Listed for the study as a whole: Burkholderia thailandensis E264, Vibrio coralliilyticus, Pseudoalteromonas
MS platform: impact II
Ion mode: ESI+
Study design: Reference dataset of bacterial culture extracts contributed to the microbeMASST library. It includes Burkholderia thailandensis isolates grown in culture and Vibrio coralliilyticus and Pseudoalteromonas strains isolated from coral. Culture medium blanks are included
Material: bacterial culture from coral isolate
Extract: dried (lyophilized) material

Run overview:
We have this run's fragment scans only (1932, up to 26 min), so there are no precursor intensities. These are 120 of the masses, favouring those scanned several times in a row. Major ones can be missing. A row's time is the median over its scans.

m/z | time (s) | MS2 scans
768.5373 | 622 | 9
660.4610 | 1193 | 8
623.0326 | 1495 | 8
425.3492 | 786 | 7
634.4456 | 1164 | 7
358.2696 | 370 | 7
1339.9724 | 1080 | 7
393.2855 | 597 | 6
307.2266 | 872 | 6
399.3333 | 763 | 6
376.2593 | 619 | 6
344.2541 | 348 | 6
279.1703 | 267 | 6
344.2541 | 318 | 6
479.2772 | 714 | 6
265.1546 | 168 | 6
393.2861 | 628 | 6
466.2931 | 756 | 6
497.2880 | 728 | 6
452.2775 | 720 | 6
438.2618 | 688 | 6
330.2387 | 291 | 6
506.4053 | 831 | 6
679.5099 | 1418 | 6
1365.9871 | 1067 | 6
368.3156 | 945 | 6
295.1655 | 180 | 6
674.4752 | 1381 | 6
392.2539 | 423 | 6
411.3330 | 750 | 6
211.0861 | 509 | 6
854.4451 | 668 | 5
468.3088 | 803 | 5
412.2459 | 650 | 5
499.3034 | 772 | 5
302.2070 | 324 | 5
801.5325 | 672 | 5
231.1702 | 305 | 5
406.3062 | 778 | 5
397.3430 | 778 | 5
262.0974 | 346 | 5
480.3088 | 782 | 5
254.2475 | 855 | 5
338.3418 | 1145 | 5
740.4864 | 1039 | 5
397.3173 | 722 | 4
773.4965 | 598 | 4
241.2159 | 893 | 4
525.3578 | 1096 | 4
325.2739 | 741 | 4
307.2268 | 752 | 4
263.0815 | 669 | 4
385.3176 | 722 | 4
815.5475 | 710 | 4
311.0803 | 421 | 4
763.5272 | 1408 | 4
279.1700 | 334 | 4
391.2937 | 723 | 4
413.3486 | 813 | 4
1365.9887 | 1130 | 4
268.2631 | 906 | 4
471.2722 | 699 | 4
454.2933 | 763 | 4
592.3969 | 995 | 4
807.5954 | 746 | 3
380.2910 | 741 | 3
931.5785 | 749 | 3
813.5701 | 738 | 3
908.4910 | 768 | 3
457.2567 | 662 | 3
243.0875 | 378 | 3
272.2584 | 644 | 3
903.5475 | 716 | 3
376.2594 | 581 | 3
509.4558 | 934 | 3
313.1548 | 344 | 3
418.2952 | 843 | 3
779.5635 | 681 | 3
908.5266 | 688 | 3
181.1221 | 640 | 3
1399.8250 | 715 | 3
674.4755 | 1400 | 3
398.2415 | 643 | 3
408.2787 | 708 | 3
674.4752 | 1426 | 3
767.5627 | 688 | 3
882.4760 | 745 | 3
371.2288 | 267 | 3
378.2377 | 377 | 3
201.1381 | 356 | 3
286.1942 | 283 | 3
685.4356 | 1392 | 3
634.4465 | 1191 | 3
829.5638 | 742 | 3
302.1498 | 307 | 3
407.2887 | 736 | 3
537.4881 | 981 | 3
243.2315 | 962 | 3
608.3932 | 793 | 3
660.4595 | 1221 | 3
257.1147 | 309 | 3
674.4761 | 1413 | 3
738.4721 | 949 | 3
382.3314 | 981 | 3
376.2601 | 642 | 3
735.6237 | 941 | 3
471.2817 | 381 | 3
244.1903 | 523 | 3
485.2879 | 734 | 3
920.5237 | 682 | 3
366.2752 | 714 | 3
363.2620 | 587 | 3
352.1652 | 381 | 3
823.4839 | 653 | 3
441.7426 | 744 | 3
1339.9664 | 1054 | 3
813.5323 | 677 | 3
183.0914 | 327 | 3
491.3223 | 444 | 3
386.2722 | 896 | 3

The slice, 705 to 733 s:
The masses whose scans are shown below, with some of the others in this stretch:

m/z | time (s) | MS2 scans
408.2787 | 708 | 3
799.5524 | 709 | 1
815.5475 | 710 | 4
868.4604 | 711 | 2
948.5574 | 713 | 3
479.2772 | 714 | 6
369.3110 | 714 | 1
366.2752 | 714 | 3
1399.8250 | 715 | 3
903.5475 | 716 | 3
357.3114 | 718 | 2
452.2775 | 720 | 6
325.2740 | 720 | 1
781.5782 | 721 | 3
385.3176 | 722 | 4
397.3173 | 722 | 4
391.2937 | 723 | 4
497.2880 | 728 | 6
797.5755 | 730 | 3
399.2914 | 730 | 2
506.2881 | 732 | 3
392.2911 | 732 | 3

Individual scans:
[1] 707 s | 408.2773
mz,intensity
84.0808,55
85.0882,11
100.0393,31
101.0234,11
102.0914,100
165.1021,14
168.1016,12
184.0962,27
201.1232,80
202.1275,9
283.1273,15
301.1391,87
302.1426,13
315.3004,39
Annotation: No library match. No formula scored well. Small ions: 102.0914 C5H12NO+, 101.0234 C4H5O3+, 100.0393 C4H6NO2+, 84.0808 C5H10N+.

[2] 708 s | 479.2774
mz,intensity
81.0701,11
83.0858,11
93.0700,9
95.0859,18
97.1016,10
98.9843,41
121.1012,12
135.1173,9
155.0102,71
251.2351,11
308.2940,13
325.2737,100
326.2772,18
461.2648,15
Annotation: The ion is C23H44O8P+.
Peak assignments: 461.2648: C23H42O7P+; 325.2737: C20H37O3+; 155.0102: C3H8O5P+; 135.1173: C10H15+; 121.1012: C9H13+; 98.9843: H4O4P+; 97.1016: C7H13+; 95.0859: C7H11+; 93.0700: C7H9+; 83.0858: C6H11+; 81.0701: C6H9+

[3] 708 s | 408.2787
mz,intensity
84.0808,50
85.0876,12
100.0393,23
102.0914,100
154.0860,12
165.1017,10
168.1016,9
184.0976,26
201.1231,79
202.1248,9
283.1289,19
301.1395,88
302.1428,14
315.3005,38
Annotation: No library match. No formula scored well. Small ions: 102.0914 C5H12NO+, 100.0393 C4H6NO2+, 84.0808 C5H10N+.

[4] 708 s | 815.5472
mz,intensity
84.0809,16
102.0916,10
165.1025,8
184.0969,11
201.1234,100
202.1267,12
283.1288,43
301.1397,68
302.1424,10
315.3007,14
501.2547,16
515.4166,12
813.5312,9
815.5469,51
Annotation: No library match. No formula scored well. Small ions: 165.1025 C9H13N2O+, 102.0916 C5H12NO+, 84.0809 C5H10N+.

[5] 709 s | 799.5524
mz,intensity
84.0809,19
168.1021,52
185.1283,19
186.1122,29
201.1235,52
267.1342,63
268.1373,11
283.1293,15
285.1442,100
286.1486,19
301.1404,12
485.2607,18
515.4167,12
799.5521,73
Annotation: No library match. No formula scored well. Small ions: 84.0809 C5H10N+.

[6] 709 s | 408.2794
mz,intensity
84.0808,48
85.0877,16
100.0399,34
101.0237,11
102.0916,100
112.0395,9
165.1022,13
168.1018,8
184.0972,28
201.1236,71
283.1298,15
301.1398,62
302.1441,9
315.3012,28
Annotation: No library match. No formula scored well. Small ions: 165.1022 C9H13N2O+, 112.0395 C5H6NO2+, 102.0916 C5H12NO+, 101.0237 C4H5O3+, 100.0399 C4H6NO2+, 84.0808 C5H10N+.

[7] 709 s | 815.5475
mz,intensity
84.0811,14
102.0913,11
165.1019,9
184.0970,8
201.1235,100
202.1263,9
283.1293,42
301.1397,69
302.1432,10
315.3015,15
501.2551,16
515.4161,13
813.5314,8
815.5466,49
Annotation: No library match. No formula scored well. Small ions: 102.0913 C5H12NO+, 84.0811 C5H10N+.

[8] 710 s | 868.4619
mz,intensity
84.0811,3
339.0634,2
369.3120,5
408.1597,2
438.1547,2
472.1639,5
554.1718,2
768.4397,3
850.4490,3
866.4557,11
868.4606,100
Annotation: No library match. No formula scored well. Losses from the precursor: H2O to 850.4490. Small ions: 84.0811 C5H10N+.

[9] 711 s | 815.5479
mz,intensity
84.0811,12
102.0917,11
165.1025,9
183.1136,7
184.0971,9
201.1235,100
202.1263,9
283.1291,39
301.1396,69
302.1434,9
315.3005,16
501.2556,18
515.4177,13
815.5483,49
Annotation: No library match. No formula scored well. Small ions: 165.1025 C9H13N2O+, 102.0917 C5H12NO+, 84.0811 C5H10N+.

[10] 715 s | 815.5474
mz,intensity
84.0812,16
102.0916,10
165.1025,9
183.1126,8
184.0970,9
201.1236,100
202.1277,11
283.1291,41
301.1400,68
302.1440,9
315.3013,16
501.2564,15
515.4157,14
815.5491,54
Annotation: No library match. No formula scored well. Small ions: 165.1025 C9H13N2O+, 102.0916 C5H12NO+, 84.0812 C5H10N+.

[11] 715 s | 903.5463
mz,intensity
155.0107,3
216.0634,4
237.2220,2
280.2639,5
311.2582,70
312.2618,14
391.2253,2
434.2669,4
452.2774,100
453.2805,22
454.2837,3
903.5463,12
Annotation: Best ion formula, uncertain: C42H85N2O14P2+. Likely class: Glycerophospholipids.
Peak assignments: 903.5463: C42H85N2O14P2+ precursor; 311.2582: C19H35O3+; 280.2639: C18H34NO+; 216.0634: C5H15NO6P+

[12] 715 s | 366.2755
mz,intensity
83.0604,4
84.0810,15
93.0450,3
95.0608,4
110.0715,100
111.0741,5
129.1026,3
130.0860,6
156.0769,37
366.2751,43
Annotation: Ion C20H36N3O3+, likely [M+H]+ of C20H35N3O3; structure open.
Peak assignments: 366.2751: C20H36N3O3+ precursor; 156.0769: C6H10N3O2+; 130.0860: C6H12NO2+; 110.0715: C5H8N3+; 84.0810: C5H10N+; 83.0604: C4H7N2+
Structure candidates for C20H35N3O3 [M+H]+, most likely first: C14:0 N-Acyl Histidine, CCCCCCCCCCCCCC(=O)NC(Cc1cnc[nH]1)C(=O)O, p=0.14; none of these, p=0.86

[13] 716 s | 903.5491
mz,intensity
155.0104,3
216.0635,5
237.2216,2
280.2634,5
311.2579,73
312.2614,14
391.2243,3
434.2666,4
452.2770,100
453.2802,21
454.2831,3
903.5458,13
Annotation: Best ion formula, uncertain: C42H85N2O14P2+. Likely class: Glycerophospholipids.
Peak assignments: 903.5458: C42H85N2O14P2+ precursor; 452.2770: C21H43NO7P+; 311.2579: C19H35O3+; 280.2634: C18H34NO+; 216.0635: C5H15NO6P+

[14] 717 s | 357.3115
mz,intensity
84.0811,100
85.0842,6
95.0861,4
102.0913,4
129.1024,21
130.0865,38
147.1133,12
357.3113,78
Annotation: Ion C20H41N2O3+, likely [M+H]+ of C20H40N2O3; structure open. Likely class: Carboxylic acids and derivatives.
Peak assignments: 357.3113: C20H41N2O3+ precursor; 147.1133: C6H15N2O2+; 130.0865: C6H12NO2+; 129.1024: C6H13N2O+; 102.0913: C5H12NO+; 84.0811: C5H10N+
Structure candidates for C20H40N2O3 [M+H]+, most likely first: N6-myristoyl lysine, CCCCCCCCCCCCCC(=O)NCCCCC(N)C(=O)O, p=0.13; Lys-C14:0, CCCCCCCCCCCCCC(=O)NC(CCCCN)C(=O)O, p=0.13; none of these, p=0.74

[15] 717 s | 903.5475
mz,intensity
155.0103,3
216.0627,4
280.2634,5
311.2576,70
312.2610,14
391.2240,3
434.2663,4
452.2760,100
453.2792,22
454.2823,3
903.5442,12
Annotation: Best ion formula, uncertain: C42H85N2O14P2+. Likely class: Glycerophospholipids.
Peak assignments: 903.5442: C42H85N2O14P2+ precursor; 452.2760: C21H43NO7P+; 434.2663: C21H41NO6P+; 311.2576: C19H35O3+; 280.2634: C18H34NO+

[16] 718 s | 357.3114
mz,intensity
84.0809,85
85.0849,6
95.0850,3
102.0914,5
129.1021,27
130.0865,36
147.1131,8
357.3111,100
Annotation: Ion C20H41N2O3+, likely [M+H]+ of C20H40N2O3; structure open.
Peak assignments: 357.3111: C20H41N2O3+ precursor; 147.1131: C6H15N2O2+; 130.0865: C6H12NO2+; 129.1021: C6H13N2O+; 102.0914: C5H12NO+; 84.0809: C5H10N+
Structure candidates for C20H40N2O3 [M+H]+, most likely first: N6-myristoyl lysine, CCCCCCCCCCCCCC(=O)NCCCCC(N)C(=O)O, p=0.13; Lys-C14:0, CCCCCCCCCCCCCC(=O)NC(CCCCN)C(=O)O, p=0.13; none of these, p=0.74

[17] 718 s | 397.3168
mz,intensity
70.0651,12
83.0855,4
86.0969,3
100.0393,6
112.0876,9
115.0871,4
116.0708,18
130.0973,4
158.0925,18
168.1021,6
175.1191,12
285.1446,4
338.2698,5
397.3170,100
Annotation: Ion C21H41N4O3+, likely [M+H]+ of C21H40N4O3; structure open.
Peak assignments: 397.3170: C21H41N4O3+ precursor; 338.2698: C20H36NO3+; 175.1191: C6H15N4O2+; 168.1021: C9H14NO2+; 158.0925: C6H12N3O2+; 130.0973: C5H12N3O+; 116.0708: C5H10NO2+; 115.0871: C5H11N2O+; 112.0876: C5H10N3+; 100.0393: C4H6NO2+; 86.0969: C5H12N+; 83.0855: C6H11+; 70.0651: C4H8N+

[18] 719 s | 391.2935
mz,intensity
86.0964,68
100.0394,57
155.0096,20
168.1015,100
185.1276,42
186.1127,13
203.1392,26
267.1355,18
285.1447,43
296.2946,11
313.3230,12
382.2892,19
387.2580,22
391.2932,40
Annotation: Ion C21H40N2NaO3+, likely [M+Na]+ of C21H40N2O3; structure open. Likely class: Carboxylic acids and derivatives. This ion alone may not settle the call.
Peak assignments: 391.2932: C21H40N2NaO3+ precursor; 296.2946: C19H38NO+; 203.1392: C9H19N2O3+; 186.1127: C9H16NO3+; 185.1276: C9H17N2O2+; 168.1015: C9H14NO2+; 100.0394: C4H6NO2+; 86.0964: C5H12N+

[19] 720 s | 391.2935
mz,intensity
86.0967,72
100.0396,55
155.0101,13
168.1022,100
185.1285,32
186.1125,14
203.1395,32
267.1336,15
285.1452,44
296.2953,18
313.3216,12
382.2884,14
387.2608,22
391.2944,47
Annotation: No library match. Formula candidates: C23H39N2O3+ 0.12. Small ions: 100.0396 C4H6NO2+, 86.0967 C5H12N+.

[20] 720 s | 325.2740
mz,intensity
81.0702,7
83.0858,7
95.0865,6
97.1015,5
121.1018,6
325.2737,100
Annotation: Ion C20H37O3+, likely [M+H]+ of C20H36O3; structure open.
Peak assignments: 325.2737: C20H37O3+ precursor; 121.1018: C9H13+; 97.1015: C7H13+; 83.0858: C6H11+; 81.0702: C6H9+

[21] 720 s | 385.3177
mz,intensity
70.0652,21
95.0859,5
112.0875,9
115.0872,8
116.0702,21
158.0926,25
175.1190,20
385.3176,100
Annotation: C20H40N4O3, [M+H]+: C14:0 N-Acyl Arginine or an isomer (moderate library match). CCCCCCCCCCCCCC(=O)NC(CCCN=C(N)N)C(=O)O Branching and double-bond position are not determined by this spectrum.
Peak assignments: 385.3176: C20H41N4O3+ precursor; 175.1190: C6H15N4O2+; 158.0926: C6H12N3O2+; 116.0702: C5H10NO2+; 115.0872: C5H11N2O+; 112.0875: C5H10N3+; 95.0859: C7H11+; 70.0652: C4H8N+

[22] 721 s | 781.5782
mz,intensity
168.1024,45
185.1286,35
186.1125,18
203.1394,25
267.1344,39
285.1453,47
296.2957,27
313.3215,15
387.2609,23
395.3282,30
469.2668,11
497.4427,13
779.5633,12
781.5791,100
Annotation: Ion C41H77N6O8+, likely [M+H]+ of C41H76N6O8; structure open.
Peak assignments: 781.5791: C41H77N6O8+ precursor; 497.4427: C28H57N4O3+; 395.3282: C23H43N2O3+; 387.2609: C18H35N4O5+; 313.3215: C19H41N2O+; 296.2957: C19H38NO+; 203.1394: C9H19N2O3+; 186.1125: C9H16NO3+; 185.1286: C9H17N2O2+; 168.1024: C9H14NO2+
Structure candidates for C41H76N6O8 [M+H]+, most likely first: CCCCCCCCCCCCCC(=O)NCCCCCNC(=O)CCC(=O)NCCCCCNC(=O)CCC(=O)NCCCCCNC(=O)CCC(=O)O (in silico), p=0.20; none of these, p=0.80

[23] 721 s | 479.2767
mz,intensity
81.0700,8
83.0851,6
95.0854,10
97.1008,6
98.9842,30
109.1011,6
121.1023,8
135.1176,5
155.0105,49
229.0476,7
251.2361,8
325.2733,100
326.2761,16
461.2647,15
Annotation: The ion is C23H44O8P+. Likely class: Glycerophospholipids.
Peak assignments: 461.2647: C23H42O7P+; 325.2733: C20H37O3+; 251.2361: C17H31O+; 229.0476: C6H14O7P+; 155.0105: C3H8O5P+; 135.1176: C10H15+; 109.1011: C8H13+; 98.9842: H4O4P+; 97.1008: C7H13+; 95.0854: C7H11+; 83.0851: C6H11+; 81.0700: C6H9+

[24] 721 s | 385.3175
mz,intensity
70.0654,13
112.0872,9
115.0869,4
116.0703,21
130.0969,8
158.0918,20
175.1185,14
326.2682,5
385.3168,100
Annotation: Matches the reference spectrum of C14:0 N-Acyl Arginine. Formula C20H40N4O3, ion [M+H]+, structure CCCCCCCCCCCCCC(=O)NC(CCCN=C(N)N)C(=O)O. Chain, branch and double-bond positions are not determined.
Peak assignments: 385.3168: C20H41N4O3+ precursor; 326.2682: C19H36NO3+; 175.1185: C6H15N4O2+; 158.0918: C6H12N3O2+; 130.0969: C5H12N3O+; 116.0703: C5H10NO2+; 115.0869: C5H11N2O+; 112.0872: C5H10N3+; 70.0654: C4H8N+

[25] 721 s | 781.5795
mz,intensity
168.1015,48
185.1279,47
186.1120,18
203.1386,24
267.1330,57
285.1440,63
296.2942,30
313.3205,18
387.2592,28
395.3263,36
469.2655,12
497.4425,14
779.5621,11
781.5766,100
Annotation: Ion C41H77N6O8+, likely [M+H]+ of C41H76N6O8; structure open.
Peak assignments: 781.5766: C41H77N6O8+ precursor; 497.4425: C28H57N4O3+; 469.2655: C22H37N4O7+; 395.3263: C23H43N2O3+; 387.2592: C18H35N4O5+; 313.3205: C19H41N2O+; 296.2942: C19H38NO+; 285.1440: C13H21N2O5+; 267.1330: C13H19N2O4+; 203.1386: C9H19N2O3+; 186.1120: C9H16NO3+; 185.1279: C9H17N2O2+; 168.1015: C9H14NO2+
Structure candidates for C41H76N6O8 [M+H]+, most likely first: CCCCCCCCCCCCCC(=O)NCCCCCNC(=O)CCC(=O)NCCCCCNC(=O)CCC(=O)NCCCCCNC(=O)CCC(=O)O (in silico), p=0.20; none of these, p=0.80

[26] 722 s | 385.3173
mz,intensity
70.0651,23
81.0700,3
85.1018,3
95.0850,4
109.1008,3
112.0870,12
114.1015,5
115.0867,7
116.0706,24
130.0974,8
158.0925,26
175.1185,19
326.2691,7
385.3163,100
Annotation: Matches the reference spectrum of C14:0 N-Acyl Arginine. Formula C20H40N4O3, ion [M+H]+, structure C(=O)(CCCCCCCCCCCCC)NC(CCCN=C(N)N)C(=O)O. Chain, branch and double-bond positions are not determined.
Peak assignments: 385.3163: C20H41N4O3+ precursor; 326.2691: C19H36NO3+; 175.1185: C6H15N4O2+; 158.0925: C6H12N3O2+; 130.0974: C5H12N3O+; 116.0706: C5H10NO2+; 115.0867: C5H11N2O+; 112.0870: C5H10N3+; 95.0850: C7H11+; 70.0651: C4H8N+

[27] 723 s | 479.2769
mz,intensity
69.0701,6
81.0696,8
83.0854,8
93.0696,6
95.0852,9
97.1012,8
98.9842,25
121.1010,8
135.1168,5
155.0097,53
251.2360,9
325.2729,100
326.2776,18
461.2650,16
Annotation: The ion is C23H44O8P+. Likely class: Glycerophospholipids.
Peak assignments: 461.2650: C23H42O7P+; 325.2729: C20H37O3+; 251.2360: C17H31O+; 155.0097: C3H8O5P+; 135.1168: C10H15+; 121.1010: C9H13+; 98.9842: H4O4P+; 97.1012: C7H13+; 95.0852: C7H11+; 93.0696: C7H9+; 83.0854: C6H11+; 81.0696: C6H9+; 69.0701: C5H9+

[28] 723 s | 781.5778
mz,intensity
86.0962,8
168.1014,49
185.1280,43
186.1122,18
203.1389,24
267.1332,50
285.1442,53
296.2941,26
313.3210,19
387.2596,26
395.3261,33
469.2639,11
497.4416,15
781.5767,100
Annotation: Ion C41H77N6O8+, likely [M+H]+ of C41H76N6O8; structure open.
Peak assignments: 781.5767: C41H77N6O8+ precursor; 497.4416: C28H57N4O3+; 469.2639: C22H37N4O7+; 395.3261: C23H43N2O3+; 387.2596: C18H35N4O5+; 313.3210: C19H41N2O+; 296.2941: C19H38NO+; 285.1442: C13H21N2O5+; 267.1332: C13H19N2O4+; 203.1389: C9H19N2O3+; 186.1122: C9H16NO3+; 185.1280: C9H17N2O2+; 168.1014: C9H14NO2+; 86.0962: C5H12N+
Structure candidates for C41H76N6O8 [M+H]+, most likely first: CCCCCCCCCCCCCC(=O)NCCCCCNC(=O)CCC(=O)NCCCCCNC(=O)CCC(=O)NCCCCCNC(=O)CCC(=O)O (in silico), p=0.20; none of these, p=0.80

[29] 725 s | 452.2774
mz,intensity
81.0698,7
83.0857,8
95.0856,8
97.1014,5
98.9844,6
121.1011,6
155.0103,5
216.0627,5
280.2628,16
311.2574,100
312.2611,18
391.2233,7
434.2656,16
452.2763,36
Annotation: LPE 16:1, C21H42NO7P, [M+H]+; lysophosphatidylethanolamine by its class-specific fragments.
Peak assignments: 452.2763: C21H43NO7P+ precursor; 434.2656: C21H41NO6P+; 391.2233: C19H36O6P+; 311.2574: C19H35O3+; 280.2628: C18H34NO+; 216.0627: C5H15NO6P+; 155.0103: C3H8O5P+; 121.1011: C9H13+; 98.9844: H4O4P+; 97.1014: C7H13+; 95.0856: C7H11+; 83.0857: C6H11+; 81.0698: C6H9+

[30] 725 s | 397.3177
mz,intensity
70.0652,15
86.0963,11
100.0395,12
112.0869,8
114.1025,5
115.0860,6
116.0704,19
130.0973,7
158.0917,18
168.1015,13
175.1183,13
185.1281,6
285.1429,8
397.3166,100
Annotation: Ion C21H41N4O3+, likely [M+H]+ of C21H40N4O3; structure open. Likely class: Carboxylic acids and derivatives.
Peak assignments: 397.3166: C21H41N4O3+ precursor; 185.1281: C9H17N2O2+; 175.1183: C6H15N4O2+; 168.1015: C9H14NO2+; 158.0917: C6H12N3O2+; 130.0973: C5H12N3O+; 116.0704: C5H10NO2+; 115.0860: C5H11N2O+; 114.1025: C5H12N3+; 112.0869: C5H10N3+; 100.0395: C4H6NO2+; 86.0963: C5H12N+; 70.0652: C4H8N+

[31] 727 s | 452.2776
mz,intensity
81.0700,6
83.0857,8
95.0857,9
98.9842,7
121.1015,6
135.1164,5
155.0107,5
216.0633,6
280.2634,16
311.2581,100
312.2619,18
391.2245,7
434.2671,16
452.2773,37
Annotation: Level 3: LPE 16:1 | C21H42NO7P | [M+H]+.
Peak assignments: 452.2773: C21H43NO7P+ precursor; 434.2671: C21H41NO6P+; 391.2245: C19H36O6P+; 311.2581: C19H35O3+; 280.2634: C18H34NO+; 216.0633: C5H15NO6P+; 155.0107: C3H8O5P+; 135.1164: C10H15+; 121.1015: C9H13+; 98.9842: H4O4P+; 95.0857: C7H11+; 83.0857: C6H11+; 81.0700: C6H9+

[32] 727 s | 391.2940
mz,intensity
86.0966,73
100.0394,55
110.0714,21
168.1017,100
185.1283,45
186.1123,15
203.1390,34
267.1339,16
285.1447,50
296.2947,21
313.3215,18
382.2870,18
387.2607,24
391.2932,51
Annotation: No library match. No formula scored well. Small ions: 100.0394 C4H6NO2+, 86.0966 C5H12N+.

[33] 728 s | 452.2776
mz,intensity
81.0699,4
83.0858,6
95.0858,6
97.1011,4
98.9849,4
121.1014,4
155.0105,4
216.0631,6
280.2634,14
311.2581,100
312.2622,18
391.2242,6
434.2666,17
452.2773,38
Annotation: Fragments are those of a lysophosphatidylethanolamine. Mass fits LPE 16:1, C21H42NO7P, as [M+H]+. The chain is known only by its carbons and double bonds.
Peak assignments: 452.2773: C21H43NO7P+ precursor; 434.2666: C21H41NO6P+; 391.2242: C19H36O6P+; 311.2581: C19H35O3+; 280.2634: C18H34NO+; 216.0631: C5H15NO6P+; 121.1014: C9H13+; 98.9849: H4O4P+; 95.0858: C7H11+; 83.0858: C6H11+; 81.0699: C6H9+

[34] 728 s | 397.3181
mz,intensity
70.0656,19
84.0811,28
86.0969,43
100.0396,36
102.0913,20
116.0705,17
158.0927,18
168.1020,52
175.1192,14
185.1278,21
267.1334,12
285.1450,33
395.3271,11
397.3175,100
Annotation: Ion C21H41N4O3+, likely [M+H]+ of C21H40N4O3; structure open. Likely class: Carboxylic acids and derivatives.
Peak assignments: 397.3175: C21H41N4O3+ precursor; 185.1278: C9H17N2O2+; 175.1192: C6H15N4O2+; 168.1020: C9H14NO2+; 158.0927: C6H12N3O2+; 116.0705: C5H10NO2+; 102.0913: C5H12NO+; 100.0396: C4H6NO2+; 86.0969: C5H12N+; 84.0811: C5H10N+; 70.0656: C4H8N+

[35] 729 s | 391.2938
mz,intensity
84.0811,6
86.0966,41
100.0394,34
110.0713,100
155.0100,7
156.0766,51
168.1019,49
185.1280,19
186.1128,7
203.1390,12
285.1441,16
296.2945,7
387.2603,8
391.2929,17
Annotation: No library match. No formula scored well. Small ions: 156.0766 C6H10N3O2+, 110.0713 C5H8N3+, 100.0394 C4H6NO2+, 86.0966 C5H12N+, 84.0811 C5H10N+.

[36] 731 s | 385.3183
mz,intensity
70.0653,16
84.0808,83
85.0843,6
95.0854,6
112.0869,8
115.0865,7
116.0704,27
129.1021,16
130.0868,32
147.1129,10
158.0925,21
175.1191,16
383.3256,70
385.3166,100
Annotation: Likely C14:0 N-Acyl Arginine, CCCCCCCCCCCCCC(=O)NC(CCCN=C(N)N)C(=O)O or a close isomer (C20H40N4O3, [M+H]+). A better scan would help confirm this.
Peak assignments: 385.3166: C20H41N4O3+ precursor; 175.1191: C6H15N4O2+; 158.0925: C6H12N3O2+; 147.1129: C6H15N2O2+; 130.0868: C6H12NO2+; 129.1021: C6H13N2O+; 116.0704: C5H10NO2+; 115.0865: C5H11N2O+; 112.0869: C5H10N3+; 95.0854: C7H11+; 84.0808: C5H10N+; 70.0653: C4H8N+
Structure candidates for C20H40N4O3 [M+H]+, most likely first: C14:0 N-Acyl Arginine, CCCCCCCCCCCCCC(=O)NC(CCCN=C(N)N)C(=O)O, p=0.21; none of these, p=0.79

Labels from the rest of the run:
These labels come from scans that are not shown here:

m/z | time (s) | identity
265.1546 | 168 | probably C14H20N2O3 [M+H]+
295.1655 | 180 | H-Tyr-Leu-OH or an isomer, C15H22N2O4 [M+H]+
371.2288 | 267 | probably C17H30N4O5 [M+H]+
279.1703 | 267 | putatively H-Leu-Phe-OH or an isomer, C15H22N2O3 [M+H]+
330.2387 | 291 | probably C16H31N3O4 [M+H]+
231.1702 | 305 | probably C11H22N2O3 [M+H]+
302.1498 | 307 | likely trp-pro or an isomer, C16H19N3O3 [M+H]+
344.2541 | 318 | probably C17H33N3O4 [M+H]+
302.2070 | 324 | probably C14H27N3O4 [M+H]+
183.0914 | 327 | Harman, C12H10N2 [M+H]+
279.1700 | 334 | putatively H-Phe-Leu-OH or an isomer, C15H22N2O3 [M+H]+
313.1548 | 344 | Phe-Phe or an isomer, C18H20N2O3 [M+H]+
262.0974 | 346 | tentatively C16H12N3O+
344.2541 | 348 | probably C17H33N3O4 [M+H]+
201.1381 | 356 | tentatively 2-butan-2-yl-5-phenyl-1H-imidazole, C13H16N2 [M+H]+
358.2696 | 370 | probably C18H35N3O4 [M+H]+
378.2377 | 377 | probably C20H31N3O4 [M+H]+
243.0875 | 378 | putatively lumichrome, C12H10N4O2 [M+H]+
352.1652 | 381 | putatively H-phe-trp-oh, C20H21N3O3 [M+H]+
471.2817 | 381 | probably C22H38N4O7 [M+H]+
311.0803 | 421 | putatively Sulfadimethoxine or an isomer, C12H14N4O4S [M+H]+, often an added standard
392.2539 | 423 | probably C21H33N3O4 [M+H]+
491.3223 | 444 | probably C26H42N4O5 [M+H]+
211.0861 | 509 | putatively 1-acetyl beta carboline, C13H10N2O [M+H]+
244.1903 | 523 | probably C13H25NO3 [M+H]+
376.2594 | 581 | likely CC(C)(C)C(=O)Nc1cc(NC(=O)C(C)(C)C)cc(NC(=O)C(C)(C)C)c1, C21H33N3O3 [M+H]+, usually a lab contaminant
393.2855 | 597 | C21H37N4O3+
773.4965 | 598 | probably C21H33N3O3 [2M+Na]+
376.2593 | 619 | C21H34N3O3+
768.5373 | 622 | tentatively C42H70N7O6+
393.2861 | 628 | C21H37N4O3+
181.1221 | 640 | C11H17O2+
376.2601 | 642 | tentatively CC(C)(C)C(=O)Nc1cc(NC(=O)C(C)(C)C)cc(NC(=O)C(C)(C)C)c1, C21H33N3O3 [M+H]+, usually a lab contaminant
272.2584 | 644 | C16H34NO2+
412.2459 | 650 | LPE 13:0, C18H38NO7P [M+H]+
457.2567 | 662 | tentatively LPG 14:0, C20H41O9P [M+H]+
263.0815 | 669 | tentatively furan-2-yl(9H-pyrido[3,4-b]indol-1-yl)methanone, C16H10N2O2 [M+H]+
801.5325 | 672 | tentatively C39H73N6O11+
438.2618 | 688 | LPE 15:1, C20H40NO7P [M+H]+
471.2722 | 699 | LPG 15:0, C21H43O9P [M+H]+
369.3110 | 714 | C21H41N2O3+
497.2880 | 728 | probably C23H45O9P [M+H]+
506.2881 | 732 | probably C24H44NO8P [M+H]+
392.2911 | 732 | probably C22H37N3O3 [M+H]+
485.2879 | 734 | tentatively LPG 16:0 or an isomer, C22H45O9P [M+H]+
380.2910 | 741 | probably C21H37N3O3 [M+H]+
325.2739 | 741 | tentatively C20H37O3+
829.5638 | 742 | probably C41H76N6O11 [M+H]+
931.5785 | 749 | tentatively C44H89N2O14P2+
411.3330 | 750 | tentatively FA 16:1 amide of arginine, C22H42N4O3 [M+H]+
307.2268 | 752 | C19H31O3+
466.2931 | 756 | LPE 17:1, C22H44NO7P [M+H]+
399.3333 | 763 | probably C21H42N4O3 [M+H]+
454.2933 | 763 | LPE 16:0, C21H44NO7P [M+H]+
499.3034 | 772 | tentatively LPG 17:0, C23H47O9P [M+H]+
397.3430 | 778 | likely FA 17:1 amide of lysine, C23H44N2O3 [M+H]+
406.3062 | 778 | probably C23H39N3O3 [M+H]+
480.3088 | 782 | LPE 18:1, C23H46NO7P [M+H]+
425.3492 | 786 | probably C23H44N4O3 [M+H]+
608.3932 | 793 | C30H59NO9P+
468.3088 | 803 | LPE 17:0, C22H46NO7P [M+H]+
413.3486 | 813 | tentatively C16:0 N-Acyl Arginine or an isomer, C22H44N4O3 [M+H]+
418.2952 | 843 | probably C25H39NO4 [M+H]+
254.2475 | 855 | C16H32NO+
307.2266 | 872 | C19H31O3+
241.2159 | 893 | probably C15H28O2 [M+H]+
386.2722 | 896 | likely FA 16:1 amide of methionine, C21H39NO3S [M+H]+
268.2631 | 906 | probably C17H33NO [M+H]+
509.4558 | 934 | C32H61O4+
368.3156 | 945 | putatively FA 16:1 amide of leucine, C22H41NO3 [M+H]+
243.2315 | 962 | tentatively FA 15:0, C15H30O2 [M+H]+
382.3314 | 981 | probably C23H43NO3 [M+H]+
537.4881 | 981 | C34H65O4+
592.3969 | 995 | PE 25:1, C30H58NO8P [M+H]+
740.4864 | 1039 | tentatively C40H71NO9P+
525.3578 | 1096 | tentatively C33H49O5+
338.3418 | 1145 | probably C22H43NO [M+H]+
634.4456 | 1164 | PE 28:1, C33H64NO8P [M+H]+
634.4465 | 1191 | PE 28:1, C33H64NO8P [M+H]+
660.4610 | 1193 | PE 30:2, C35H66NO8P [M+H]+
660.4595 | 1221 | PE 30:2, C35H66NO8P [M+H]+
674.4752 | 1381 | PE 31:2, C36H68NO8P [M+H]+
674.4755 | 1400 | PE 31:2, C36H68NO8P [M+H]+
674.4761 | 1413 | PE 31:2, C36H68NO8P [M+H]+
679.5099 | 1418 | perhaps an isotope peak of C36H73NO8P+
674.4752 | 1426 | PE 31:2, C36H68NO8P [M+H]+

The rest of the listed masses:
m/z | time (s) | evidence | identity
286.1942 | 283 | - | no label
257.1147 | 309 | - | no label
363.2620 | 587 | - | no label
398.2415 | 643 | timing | probably [M+Na]+ of the molecule that gives 376.2601 (C21H33N3O3), usually a lab contaminant
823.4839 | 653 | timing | probably [2M+H]+ of the molecule that gives 412.2459 (LPE 13:0)
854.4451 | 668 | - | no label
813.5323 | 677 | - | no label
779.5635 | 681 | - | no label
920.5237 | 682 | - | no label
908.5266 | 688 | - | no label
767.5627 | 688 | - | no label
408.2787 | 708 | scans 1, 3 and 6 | no label
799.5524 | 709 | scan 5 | no label
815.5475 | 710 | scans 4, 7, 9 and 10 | no label
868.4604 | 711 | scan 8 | no label
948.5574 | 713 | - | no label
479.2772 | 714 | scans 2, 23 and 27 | C23H44O8P+
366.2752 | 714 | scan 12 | probably C20H35N3O3 [M+H]+
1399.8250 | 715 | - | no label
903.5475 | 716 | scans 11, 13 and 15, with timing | probably [2M+H]+ of the molecule that gives 452.2775 (LPE 16:1)
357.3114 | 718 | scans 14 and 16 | probably C20H40N2O3 [M+H]+
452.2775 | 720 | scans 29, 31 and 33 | LPE 16:1, C21H42NO7P [M+H]+
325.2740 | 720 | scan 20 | probably C20H36O3 [M+H]+
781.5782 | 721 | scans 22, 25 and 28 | probably C41H76N6O8 [M+H]+
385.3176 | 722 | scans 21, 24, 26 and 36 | putatively C14:0 N-Acyl Arginine or an isomer, C20H40N4O3 [M+H]+
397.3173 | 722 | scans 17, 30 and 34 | probably C21H40N4O3 [M+H]+
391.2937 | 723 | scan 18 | probably C21H40N2O3 [M+Na]+
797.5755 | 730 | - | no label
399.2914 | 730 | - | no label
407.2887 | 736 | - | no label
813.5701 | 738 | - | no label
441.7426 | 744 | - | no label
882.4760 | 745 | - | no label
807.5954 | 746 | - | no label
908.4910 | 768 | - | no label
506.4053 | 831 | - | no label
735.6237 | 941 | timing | probably [2M+H]+ of the molecule that gives 368.3156 (putatively FA 16:1 amide of leucine)
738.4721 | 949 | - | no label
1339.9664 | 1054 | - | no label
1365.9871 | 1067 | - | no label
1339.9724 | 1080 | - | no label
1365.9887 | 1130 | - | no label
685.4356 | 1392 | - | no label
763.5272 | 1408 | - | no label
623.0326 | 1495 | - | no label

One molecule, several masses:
- At 642 s, 2 masses probably come from one molecule, tentatively CC(C)(C)C(=O)Nc1cc(NC(=O)C(C)(C)C)cc(NC(=O)C(C)(C)C)c1 (C21H33N3O3), usually a lab contaminant: 376.2601 [M+H]+ and 398.2415 [M+Na]+.
- At 650 s, 2 masses probably come from one molecule, LPE 13:0 (C18H38NO7P): 412.2459 [M+H]+ and 823.4839 [2M+H]+.
- At 720 s, 2 masses probably come from one molecule, LPE 16:1 (C21H42NO7P): 452.2775 [M+H]+ and 903.5475 [2M+H]+.
- At 945 s, 2 masses probably come from one molecule, putatively FA 16:1 amide of leucine (C22H41NO3): 368.3156 [M+H]+ and 735.6237 [2M+H]+.